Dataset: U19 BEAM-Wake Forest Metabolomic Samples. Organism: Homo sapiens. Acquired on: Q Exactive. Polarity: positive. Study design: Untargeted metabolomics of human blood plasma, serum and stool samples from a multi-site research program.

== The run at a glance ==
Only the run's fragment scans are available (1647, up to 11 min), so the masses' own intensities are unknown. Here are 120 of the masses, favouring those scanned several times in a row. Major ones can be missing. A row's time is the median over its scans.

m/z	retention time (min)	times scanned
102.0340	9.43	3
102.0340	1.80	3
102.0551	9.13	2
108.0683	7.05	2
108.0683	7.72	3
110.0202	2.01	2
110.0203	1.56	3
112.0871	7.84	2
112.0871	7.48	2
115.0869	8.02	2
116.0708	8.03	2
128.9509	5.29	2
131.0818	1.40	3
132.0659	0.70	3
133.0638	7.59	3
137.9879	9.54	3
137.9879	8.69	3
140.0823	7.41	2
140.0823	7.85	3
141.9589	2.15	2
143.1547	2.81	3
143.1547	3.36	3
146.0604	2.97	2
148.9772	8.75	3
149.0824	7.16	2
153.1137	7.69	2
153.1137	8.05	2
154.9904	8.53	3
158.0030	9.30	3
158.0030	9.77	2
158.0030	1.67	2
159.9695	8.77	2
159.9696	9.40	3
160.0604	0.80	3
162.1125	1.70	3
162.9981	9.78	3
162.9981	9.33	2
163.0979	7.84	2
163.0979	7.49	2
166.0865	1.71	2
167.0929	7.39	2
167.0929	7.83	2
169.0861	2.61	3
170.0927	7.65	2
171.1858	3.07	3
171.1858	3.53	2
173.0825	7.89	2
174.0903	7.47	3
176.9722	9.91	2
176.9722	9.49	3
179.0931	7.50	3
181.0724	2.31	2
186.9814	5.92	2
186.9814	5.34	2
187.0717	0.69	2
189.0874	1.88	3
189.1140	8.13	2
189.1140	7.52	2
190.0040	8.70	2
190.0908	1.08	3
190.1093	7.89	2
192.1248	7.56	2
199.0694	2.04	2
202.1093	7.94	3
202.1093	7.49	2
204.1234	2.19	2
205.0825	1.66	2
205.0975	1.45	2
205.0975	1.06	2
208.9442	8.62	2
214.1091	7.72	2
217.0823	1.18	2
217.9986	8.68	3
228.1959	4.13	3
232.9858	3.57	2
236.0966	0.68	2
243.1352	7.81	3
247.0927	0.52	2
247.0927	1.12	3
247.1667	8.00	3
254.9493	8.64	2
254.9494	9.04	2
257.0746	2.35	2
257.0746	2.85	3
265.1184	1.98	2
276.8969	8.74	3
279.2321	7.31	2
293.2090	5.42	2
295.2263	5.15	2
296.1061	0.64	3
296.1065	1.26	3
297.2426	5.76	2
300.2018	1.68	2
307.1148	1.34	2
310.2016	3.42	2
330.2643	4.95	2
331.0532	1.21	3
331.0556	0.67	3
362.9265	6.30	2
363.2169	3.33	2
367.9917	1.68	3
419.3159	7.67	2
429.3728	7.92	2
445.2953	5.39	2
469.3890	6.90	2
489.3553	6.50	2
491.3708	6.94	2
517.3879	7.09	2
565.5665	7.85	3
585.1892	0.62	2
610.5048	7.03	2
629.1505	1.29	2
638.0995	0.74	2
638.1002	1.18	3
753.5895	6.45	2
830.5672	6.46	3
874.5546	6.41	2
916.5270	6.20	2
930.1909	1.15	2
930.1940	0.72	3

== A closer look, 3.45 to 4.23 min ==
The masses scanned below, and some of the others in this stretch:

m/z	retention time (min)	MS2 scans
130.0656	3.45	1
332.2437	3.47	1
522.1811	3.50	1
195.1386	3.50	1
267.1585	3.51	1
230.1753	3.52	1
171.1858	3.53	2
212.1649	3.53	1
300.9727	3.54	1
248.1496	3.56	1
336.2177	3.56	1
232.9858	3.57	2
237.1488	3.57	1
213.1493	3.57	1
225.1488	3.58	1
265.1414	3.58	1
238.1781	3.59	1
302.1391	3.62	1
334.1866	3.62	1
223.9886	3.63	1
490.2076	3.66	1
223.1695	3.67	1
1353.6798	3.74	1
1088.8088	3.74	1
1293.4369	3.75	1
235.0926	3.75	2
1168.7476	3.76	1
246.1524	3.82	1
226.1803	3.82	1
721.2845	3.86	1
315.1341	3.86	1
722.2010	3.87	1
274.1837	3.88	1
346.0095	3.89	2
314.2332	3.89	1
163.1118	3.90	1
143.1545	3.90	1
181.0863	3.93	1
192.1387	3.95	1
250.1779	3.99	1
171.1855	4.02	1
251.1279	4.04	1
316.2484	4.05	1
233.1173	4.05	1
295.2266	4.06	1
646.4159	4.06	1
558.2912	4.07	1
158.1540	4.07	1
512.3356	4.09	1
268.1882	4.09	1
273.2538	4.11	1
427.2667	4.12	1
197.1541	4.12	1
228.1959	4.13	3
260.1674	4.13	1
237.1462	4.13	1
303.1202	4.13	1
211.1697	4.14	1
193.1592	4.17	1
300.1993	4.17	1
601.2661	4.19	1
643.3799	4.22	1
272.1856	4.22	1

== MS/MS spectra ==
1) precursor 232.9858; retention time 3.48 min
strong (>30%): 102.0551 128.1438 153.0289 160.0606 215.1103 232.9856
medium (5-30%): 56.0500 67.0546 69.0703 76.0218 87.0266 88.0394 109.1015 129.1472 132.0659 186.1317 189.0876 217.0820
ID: Precursor loses SO3 to 153.0289. No confident formula. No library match.

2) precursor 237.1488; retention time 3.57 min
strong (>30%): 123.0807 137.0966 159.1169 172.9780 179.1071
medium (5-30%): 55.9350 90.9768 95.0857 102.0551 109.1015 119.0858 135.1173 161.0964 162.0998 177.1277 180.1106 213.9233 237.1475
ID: Ion C14H21O3+, likely [M+H]+ of C14H20O3; structure open. Confidence 0.76.
Peak formulas, by exact mass:
95.0857: C7H11+
109.1015: C8H13+
119.0858: C9H11+
123.0807: C8H11O+
135.1173: C10H15+
137.0966: C9H13O+
159.1169: C12H15+ (C2H6O3 lost)
161.0964: C11H13O+ (C3H8O2 lost)
177.1277: C12H17O+ (C2H4O2 lost)
179.1071: C11H15O2+ (C3H6O lost)
237.1475: C14H21O3+ precursor
Structure candidates for C14H20O3 [M+H]+, most likely first:
CC(=O)C=C(C)C12OOC(C=C1C)CC2(C)C (0.47)
CC(=O)C=C(C)C12OC1(C)C1OC1CC2(C)C (0.12)
4-[5-(4-oxopentan-2-yl)furan-2-yl]pentan-2-one, CC(=O)CC(C)c1ccc(C(C)CC(C)=O)o1 (0.10)
something else (0.31)

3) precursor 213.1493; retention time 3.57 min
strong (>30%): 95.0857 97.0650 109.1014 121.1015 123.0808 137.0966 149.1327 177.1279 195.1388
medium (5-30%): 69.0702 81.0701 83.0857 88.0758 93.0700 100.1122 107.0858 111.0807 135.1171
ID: Ion C12H21O3+, likely [M+H]+ of C12H20O3; structure open. Confidence 0.89.
Peak formulas, by exact mass:
69.0702: C5H9+
81.0701: C6H9+
83.0857: C6H11+
93.0700: C7H9+
95.0857: C7H11+
97.0650: C6H9O+
107.0858: C8H11+
109.1014: C8H13+
111.0807: C7H11O+
121.1015: C9H13+ (C3H8O3 lost)
123.0808: C8H11O+ (C4H10O2 lost)
135.1171: C10H15+ (C2H6O3 lost)
137.0966: C9H13O+ (C3H8O2 lost)
149.1327: C11H17+ (CH2O2 + H2O lost)
177.1279: C12H17O+ (2 H2O lost)
195.1388: C12H19O2+ (H2O lost)

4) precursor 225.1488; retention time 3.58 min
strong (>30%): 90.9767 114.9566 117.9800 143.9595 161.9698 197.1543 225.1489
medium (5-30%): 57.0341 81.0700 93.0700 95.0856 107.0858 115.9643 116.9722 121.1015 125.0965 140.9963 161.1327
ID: Composition C13H21O3+; not identified further. A better scan would help confirm this. Some main peaks are unassigned, so the spectrum may be mixed.

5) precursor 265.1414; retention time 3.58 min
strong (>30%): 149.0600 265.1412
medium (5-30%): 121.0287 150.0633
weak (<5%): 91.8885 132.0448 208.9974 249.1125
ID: Composition C13H22NaO4+; not identified further. This ion alone may not settle the call.

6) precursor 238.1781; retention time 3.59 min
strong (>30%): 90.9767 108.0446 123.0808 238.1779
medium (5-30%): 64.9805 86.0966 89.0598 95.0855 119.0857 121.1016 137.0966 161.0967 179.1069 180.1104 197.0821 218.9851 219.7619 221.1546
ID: Composition C12H25NNaO2+; not identified further. This ion alone may not settle the call.

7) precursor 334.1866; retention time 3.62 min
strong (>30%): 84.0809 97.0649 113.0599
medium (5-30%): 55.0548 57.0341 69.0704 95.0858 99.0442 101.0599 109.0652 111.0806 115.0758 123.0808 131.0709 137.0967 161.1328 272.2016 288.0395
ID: Tentative composition C15H28NO7+. A better scan would help confirm this. Confidence 0.77.
Peak formulas, by exact mass:
55.0548: C4H7+
57.0341: C3H5O+
69.0704: C5H9+
84.0809: C5H10N+
95.0858: C7H11+
97.0649: C6H9O+
99.0442: C5H7O2+
101.0599: C5H9O2+
109.0652: C7H9O+
111.0806: C7H11O+
113.0599: C6H9O2+
115.0758: C6H11O2+
123.0808: C8H11O+
131.0709: C6H11O3+
137.0967: C9H13O+
161.1328: C12H17+

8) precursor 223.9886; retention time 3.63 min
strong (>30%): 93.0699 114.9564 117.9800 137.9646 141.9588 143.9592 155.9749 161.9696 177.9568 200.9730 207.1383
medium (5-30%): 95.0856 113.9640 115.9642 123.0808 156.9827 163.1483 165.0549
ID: Likely inorganic or metal-containing ion. A better scan would help confirm this. Confidence 0.78.

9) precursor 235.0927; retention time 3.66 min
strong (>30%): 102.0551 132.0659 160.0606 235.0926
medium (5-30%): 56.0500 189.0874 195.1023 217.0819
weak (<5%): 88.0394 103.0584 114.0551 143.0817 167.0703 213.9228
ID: [M+H]+ of C8H14N2O6, probably Ethylenediaminetriacetic acid, O=C(O)CNCCN(CC(=O)O)CC(=O)O. Confidence 0.70. Class: Carboxylic acids and derivatives.
Peak formulas, by exact mass:
56.0500: C3H6N+
102.0551: C4H8NO2+ (*CCNCC(=O)O)
132.0659: C5H10NO3+
143.0817: C6H11N2O2+ (C2H4O4 lost)
160.0606: C6H10NO4+ (*CCN(CC(=O)O)CC(=O)O)
189.0874: C7H13N2O4+ (CH2O2 lost)
217.0819: C8H13N2O5+ (H2O lost)
235.0926: C8H15N2O6+ precursor
Structure candidates for C8H14N2O6 [M+H]+, most likely first:
Ethylenediaminetriacetic acid, O=C(O)CNCCN(CC(=O)O)CC(=O)O (0.70)
something else (0.30)

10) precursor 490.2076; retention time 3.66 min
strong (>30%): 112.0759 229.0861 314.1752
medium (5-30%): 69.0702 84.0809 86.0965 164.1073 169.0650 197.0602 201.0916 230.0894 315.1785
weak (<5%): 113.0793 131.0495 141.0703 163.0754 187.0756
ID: Ion C25H32NO9+, likely [M+H]+ of C25H31NO9; structure open. Confidence 0.89. Class: Organooxygen compounds.
Peak formulas, by exact mass:
69.0702: C5H9+
84.0809: C5H10N+
86.0965: C5H12N+
112.0759: C6H10NO+
131.0495: C9H7O+
141.0703: C11H9+
164.1073: C10H14NO+
169.0650: C12H9O+
197.0602: C13H9O2+
201.0916: C13H13O2+
229.0861: C14H13O3+
314.1752: C19H24NO3+
Structure candidates for C25H31NO9 [M+H]+, most likely first:
COc1cc(C=CC=CC=CC(=O)N2CCCCC2)ccc1OC1OC(C(=O)O)C(O)C(O)C1O (in silico) (0.15)
something else (0.85)

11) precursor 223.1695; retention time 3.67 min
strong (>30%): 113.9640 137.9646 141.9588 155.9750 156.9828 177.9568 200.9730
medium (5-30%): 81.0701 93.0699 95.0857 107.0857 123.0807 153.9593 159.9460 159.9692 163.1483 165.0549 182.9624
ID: Tentative composition C14H23O2+. Some main peaks are unassigned, so the spectrum may be mixed.

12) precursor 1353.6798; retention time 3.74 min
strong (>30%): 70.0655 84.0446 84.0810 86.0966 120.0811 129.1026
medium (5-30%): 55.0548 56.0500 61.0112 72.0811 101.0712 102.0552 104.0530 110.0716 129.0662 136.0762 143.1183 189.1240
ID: Small ions: 143.1183 C7H15N2O+, 136.0762 C8H10NO+, 129.1026 C6H13N2O+, 129.0662 C5H9N2O2+, 120.0811 C8H10N+, 110.0716 C5H8N3+, 102.0552 C4H8NO2+, 101.0712 C4H9N2O+, 86.0966 C5H12N+, 84.0810 C5H10N+, 84.0446 C4H6NO+, 72.0811 C4H10N+, 70.0655 C4H8N+, 56.0500 C3H6N+, 55.0548 C4H7+. Commonly read as 136.0762 (tyrosine immonium), 120.0811 (phenylalanine immonium), 110.0716 (histidine immonium), though other structures fit. No confident formula. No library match.

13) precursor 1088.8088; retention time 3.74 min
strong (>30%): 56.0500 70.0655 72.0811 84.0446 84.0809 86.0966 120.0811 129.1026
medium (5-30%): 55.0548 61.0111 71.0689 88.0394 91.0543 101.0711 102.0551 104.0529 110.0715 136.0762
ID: Small ions: 136.0762 C8H10NO+, 129.1026 C6H13N2O+, 120.0811 C8H10N+, 110.0715 C5H8N3+, 102.0551 C4H8NO2+, 101.0711 C4H9N2O+, 91.0543 C7H7+, 88.0394 C3H6NO2+, 86.0966 C5H12N+, 84.0809 C5H10N+, 84.0446 C4H6NO+, 72.0811 C4H10N+, 70.0655 C4H8N+, 56.0500 C3H6N+, 55.0548 C4H7+. Commonly read as 136.0762 (tyrosine immonium), 120.0811 (phenylalanine immonium), 110.0715 (histidine immonium), though other structures fit. No confident formula. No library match.

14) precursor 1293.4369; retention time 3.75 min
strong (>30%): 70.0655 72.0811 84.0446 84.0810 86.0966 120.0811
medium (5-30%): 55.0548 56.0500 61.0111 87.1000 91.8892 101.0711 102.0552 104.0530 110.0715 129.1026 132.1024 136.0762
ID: Small ions: 136.0762 C8H10NO+, 132.1024 C6H14NO2+, 129.1026 C6H13N2O+, 120.0811 C8H10N+, 110.0715 C5H8N3+, 102.0552 C4H8NO2+, 101.0711 C4H9N2O+, 86.0966 C5H12N+, 84.0810 C5H10N+, 84.0446 C4H6NO+, 72.0811 C4H10N+, 70.0655 C4H8N+, 56.0500 C3H6N+, 55.0548 C4H7+. Commonly read as 136.0762 (tyrosine immonium), 120.0811 (phenylalanine immonium), 110.0715 (histidine immonium), though other structures fit. No confident formula. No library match.

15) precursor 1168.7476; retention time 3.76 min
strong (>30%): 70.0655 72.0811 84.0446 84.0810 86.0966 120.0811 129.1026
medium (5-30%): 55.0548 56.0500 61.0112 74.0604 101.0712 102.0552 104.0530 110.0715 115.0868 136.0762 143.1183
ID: Small ions: 143.1183 C7H15N2O+, 136.0762 C8H10NO+, 129.1026 C6H13N2O+, 120.0811 C8H10N+, 115.0868 C5H11N2O+, 110.0715 C5H8N3+, 102.0552 C4H8NO2+, 101.0712 C4H9N2O+, 86.0966 C5H12N+, 84.0810 C5H10N+, 84.0446 C4H6NO+, 74.0604 C3H8NO+, 72.0811 C4H10N+, 70.0655 C4H8N+, 56.0500 C3H6N+, 55.0548 C4H7+. Commonly read as 136.0762 (tyrosine immonium), 120.0811 (phenylalanine immonium), 110.0715 (histidine immonium), though other structures fit. No confident formula. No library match.

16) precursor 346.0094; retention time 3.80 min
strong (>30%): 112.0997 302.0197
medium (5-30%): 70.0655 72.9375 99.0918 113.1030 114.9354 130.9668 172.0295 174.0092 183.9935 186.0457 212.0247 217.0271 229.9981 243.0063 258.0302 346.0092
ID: Likely iron adduct ion: FeC10H14N2O8+. A better scan would help confirm this. Confidence 0.70.

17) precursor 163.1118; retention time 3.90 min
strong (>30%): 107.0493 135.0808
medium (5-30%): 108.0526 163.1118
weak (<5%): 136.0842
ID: Composition C11H15O+; not identified further. Confidence 1.00.
Peak formulas, by exact mass:
107.0493: C7H7O+ (C4H8 lost)
135.0808: C9H11O+ (C2H4 lost)
163.1118: C11H15O+ precursor
Structure candidates for C11H16O2 [M+H-H2O]+, most likely first:
1-(4-ethoxyphenyl)propan-1-ol, CCOc1ccc(C(O)CC)cc1 (0.18)
something else (0.82)

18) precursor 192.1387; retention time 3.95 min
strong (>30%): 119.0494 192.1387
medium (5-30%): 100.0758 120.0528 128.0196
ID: Composition C12H18NO+; not identified further. Confidence 1.00.
Peak formulas, by exact mass:
100.0758: C5H10NO+ (C7H8 lost)
119.0494: C8H7O+ (C4H11N lost)
192.1387: C12H18NO+ precursor

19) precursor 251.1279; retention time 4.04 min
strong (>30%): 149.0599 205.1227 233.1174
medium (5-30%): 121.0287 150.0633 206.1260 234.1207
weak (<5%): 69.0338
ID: Ion C14H19O4+, likely [M+H]+ of C14H18O4; structure open. Confidence 0.99.
Peak formulas, by exact mass:
69.0338: C4H5O+
121.0287: C7H5O2+
149.0599: C9H9O2+
205.1227: C13H17O2+ (CH2O2 lost)
233.1174: C14H17O3+ (H2O lost)
Structure candidates for C14H18O4 [M+H]+, most likely first:
5-(4-ethoxyphenyl)-3-methyl-5-oxopentanoic acid, CCOc1ccc(C(=O)CC(C)CC(=O)O)cc1 (0.22)
6-(4-ethoxyphenyl)-6-oxohexanoic acid, CCOc1ccc(C(=O)CCCCC(=O)O)cc1 (0.17)
something else (0.61)

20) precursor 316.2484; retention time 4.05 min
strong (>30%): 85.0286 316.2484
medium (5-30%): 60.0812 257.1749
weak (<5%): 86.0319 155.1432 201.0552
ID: C17H33NO4, seen as [M+H]+: CAR 10:0. Branching and the place of the chain on the backbone are not determined.
Peak formulas, by exact mass:
60.0812: C3H10N+
85.0286: C4H5O2+
155.1432: C10H19O+
257.1749: C14H25O4+ (C3H9N lost)
316.2484: C17H34NO4+ precursor

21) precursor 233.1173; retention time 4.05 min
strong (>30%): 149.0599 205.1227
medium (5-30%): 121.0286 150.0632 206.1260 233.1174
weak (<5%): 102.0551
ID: Appears at about the same time as scan 19, and together they fit one molecule, C14H18O4, as [M+H]+ there and [M+H-H2O]+ here. So this ion is probably C14H17O3+.
Peak formulas, by exact mass:
121.0286: C7H5O2+
149.0599: C9H9O2+ (C5H8O lost)
205.1227: C13H17O2+ (CO lost)
233.1174: C14H17O3+ precursor

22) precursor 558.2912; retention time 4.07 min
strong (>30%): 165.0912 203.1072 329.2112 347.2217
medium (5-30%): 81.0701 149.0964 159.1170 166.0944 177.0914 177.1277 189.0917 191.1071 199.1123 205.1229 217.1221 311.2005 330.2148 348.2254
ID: Ion C27H44NO11+, likely [M+NH4]+ of C27H40O11; structure open. Confidence 0.98.
Peak formulas, by exact mass:
81.0701: C6H9+
149.0964: C10H13O+
159.1170: C12H15+
165.0912: C10H13O2+
177.0914: C11H13O2+
177.1277: C12H17O+
189.0917: C12H13O2+
191.1071: C12H15O2+
199.1123: C14H15O+
203.1072: C13H15O2+
205.1229: C13H17O2+
217.1221: C14H17O2+
329.2112: C21H29O3+
347.2217: C21H31O4+

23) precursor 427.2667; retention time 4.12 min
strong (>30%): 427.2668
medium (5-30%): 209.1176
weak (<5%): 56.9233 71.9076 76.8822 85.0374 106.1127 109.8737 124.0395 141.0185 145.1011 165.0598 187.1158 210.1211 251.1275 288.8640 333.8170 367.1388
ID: Ion C21H40NaO7+, likely [M+Na]+ of C21H40O7; structure open. This ion alone may not settle the call. Confidence 0.93.
Peak formulas, by exact mass:
141.0185: C6H5O4+
145.1011: C11H13+
209.1176: C12H17O3+
427.2668: C21H40NaO7+ precursor

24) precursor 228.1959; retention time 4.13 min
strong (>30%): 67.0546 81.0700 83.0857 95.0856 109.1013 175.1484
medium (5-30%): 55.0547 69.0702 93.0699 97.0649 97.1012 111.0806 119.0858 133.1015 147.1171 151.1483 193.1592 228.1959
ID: Composition C13H26NO2+; not identified further. Confidence 1.00.
Peak formulas, by exact mass:
55.0547: C4H7+
67.0546: C5H7+
69.0702: C5H9+
81.0700: C6H9+
83.0857: C6H11+
93.0699: C7H9+
95.0856: C7H11+
97.0649: C6H9O+
97.1012: C7H13+
109.1013: C8H13+
111.0806: C7H11O+
119.0858: C9H11+
133.1015: C10H13+
147.1171: C11H15+
151.1483: C11H19+ (C2H7NO2 lost)
175.1484: C13H19+ (2 H2O + NH3 lost)
193.1592: C13H21O+ (H2O + NH3 lost)
228.1959: C13H26NO2+ precursor

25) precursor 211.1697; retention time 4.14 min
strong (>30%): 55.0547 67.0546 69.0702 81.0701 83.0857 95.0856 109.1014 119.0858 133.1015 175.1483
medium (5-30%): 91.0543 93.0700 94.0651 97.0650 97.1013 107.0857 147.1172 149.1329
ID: Composition C13H23O2+; not identified further. Confidence 1.00.
Peak formulas, by exact mass:
55.0547: C4H7+
67.0546: C5H7+
69.0702: C5H9+
81.0701: C6H9+
83.0857: C6H11+
91.0543: C7H7+
93.0700: C7H9+
95.0856: C7H11+
97.0650: C6H9O+
97.1013: C7H13+
107.0857: C8H11+
109.1014: C8H13+
133.1015: C10H13+
147.1172: C11H15+
149.1329: C11H17+ (C2H6O2 lost)
175.1483: C13H19+ (2 H2O lost)

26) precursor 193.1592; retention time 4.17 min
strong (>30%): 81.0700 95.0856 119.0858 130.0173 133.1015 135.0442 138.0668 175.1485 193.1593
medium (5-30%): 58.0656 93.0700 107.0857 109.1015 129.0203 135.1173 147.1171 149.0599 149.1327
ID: Composition C13H21O+; not identified further. May be an in-source fragment. Confidence 0.98.
Peak formulas, by exact mass:
81.0700: C6H9+
93.0700: C7H9+
95.0856: C7H11+ (C6H10O lost)
107.0857: C8H11+ (C5H10O lost)
109.1015: C8H13+ (C5H8O lost)
119.0858: C9H11+ (C4H10O lost)
133.1015: C10H13+ (C3H8O lost)
135.1173: C10H15+ (C3H6O lost)
147.1171: C11H15+ (C2H6O lost)
149.1327: C11H17+ (C2H4O lost)
175.1485: C13H19+ (H2O lost)
193.1593: C13H21O+ precursor

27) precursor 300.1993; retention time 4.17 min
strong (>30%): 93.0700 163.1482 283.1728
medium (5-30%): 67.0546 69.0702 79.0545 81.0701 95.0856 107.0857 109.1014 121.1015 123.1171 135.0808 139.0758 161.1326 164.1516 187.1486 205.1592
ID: Composition C16H30NO2S+; not identified further. Confidence 0.93.
Peak formulas, by exact mass:
67.0546: C5H7+
69.0702: C5H9+
79.0545: C6H7+
81.0701: C6H9+
93.0700: C7H9+
95.0856: C7H11+
107.0857: C8H11+
109.1014: C8H13+
121.1015: C9H13+
123.1171: C9H15+
135.0808: C9H11O+
139.0758: C8H11O2+
161.1326: C12H17+
163.1482: C12H19+
187.1486: C14H19+
205.1592: C14H21O+
283.1728: C16H27O2S+ (NH3 lost)

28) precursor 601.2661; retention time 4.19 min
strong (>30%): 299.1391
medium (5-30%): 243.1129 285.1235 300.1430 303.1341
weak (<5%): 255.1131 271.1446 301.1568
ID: Composition C33H37N4O7+; not identified further. Confidence 0.95.
Peak formulas, by exact mass:
243.1129: C14H15N2O2+
285.1235: C16H17N2O3+
299.1391: C17H19N2O3+
303.1341: C16H19N2O4+

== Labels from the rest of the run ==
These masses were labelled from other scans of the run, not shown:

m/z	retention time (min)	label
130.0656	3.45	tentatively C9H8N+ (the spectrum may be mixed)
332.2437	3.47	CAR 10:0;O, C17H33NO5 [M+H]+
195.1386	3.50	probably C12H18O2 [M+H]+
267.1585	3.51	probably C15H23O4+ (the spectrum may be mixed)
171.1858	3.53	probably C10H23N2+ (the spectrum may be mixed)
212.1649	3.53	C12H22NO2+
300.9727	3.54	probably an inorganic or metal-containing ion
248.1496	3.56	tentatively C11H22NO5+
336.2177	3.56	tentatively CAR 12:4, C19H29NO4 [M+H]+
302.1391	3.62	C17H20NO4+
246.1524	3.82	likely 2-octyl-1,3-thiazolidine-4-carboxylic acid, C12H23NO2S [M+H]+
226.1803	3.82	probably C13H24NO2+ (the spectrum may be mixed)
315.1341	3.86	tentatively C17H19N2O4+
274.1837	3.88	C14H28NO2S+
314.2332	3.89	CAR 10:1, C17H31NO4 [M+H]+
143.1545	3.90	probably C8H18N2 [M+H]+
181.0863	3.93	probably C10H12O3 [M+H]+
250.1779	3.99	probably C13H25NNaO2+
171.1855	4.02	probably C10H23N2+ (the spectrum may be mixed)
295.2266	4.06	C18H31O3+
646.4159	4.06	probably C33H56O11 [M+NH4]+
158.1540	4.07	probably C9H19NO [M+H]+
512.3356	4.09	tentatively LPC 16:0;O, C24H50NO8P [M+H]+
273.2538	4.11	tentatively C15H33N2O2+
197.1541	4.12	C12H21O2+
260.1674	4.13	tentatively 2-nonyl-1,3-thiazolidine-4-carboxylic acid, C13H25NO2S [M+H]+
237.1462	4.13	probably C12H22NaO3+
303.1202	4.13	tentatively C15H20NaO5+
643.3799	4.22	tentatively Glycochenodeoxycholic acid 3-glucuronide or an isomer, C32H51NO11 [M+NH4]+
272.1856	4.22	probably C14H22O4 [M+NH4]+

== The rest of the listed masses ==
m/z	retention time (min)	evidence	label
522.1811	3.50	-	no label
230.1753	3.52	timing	probably [M+NH4]+ of the molecule that gives 213.1493 (C12H20O3)
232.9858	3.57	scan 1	no label
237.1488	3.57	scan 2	probably C14H20O3 [M+H]+
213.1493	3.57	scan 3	probably C12H20O3 [M+H]+
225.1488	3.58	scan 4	probably C13H21O3+ (the spectrum may be mixed)
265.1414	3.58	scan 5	probably C13H22NaO4+
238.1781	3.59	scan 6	probably C12H25NNaO2+
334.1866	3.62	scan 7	tentatively C15H28NO7+
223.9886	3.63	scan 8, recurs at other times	probably an inorganic or metal-containing ion (perhaps background, or a peak's tail)
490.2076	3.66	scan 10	probably C25H31NO9 [M+H]+
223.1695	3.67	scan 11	tentatively C14H23O2+ (the spectrum may be mixed)
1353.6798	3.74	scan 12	no label
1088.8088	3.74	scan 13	no label
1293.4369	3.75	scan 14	no label
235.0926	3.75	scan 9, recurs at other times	likely Ethylenediaminetriacetic acid, C8H14N2O6 [M+H]+ (perhaps background, or a peak's tail)
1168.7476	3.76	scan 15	no label
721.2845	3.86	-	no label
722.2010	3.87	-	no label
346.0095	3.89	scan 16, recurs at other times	probably an iron adduct ion (perhaps background, or a peak's tail)
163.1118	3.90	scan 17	C11H15O+
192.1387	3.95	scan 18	C12H18NO+
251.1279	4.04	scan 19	probably C14H18O4 [M+H]+
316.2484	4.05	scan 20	putatively CAR 10:0, C17H33NO4 [M+H]+
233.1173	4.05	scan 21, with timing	probably [M+H-H2O]+ of the molecule that gives 251.1279 (C14H18O4)
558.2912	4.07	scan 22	probably C27H40O11 [M+NH4]+
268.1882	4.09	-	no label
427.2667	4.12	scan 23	probably C21H40O7 [M+Na]+
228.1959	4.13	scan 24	C13H26NO2+
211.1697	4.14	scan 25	C13H23O2+
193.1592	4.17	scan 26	C13H21O+
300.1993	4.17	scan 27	C16H30NO2S+
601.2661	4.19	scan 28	C33H37N4O7+

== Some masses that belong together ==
- At 3.57 min, 2 masses probably come from one molecule, C12H20O3: 213.1493 [M+H]+ and 230.1753 [M+NH4]+.
- At 4.04 min, 2 masses probably come from one molecule, C14H18O4: 251.1279 [M+H]+ and 233.1173 [M+H-H2O]+.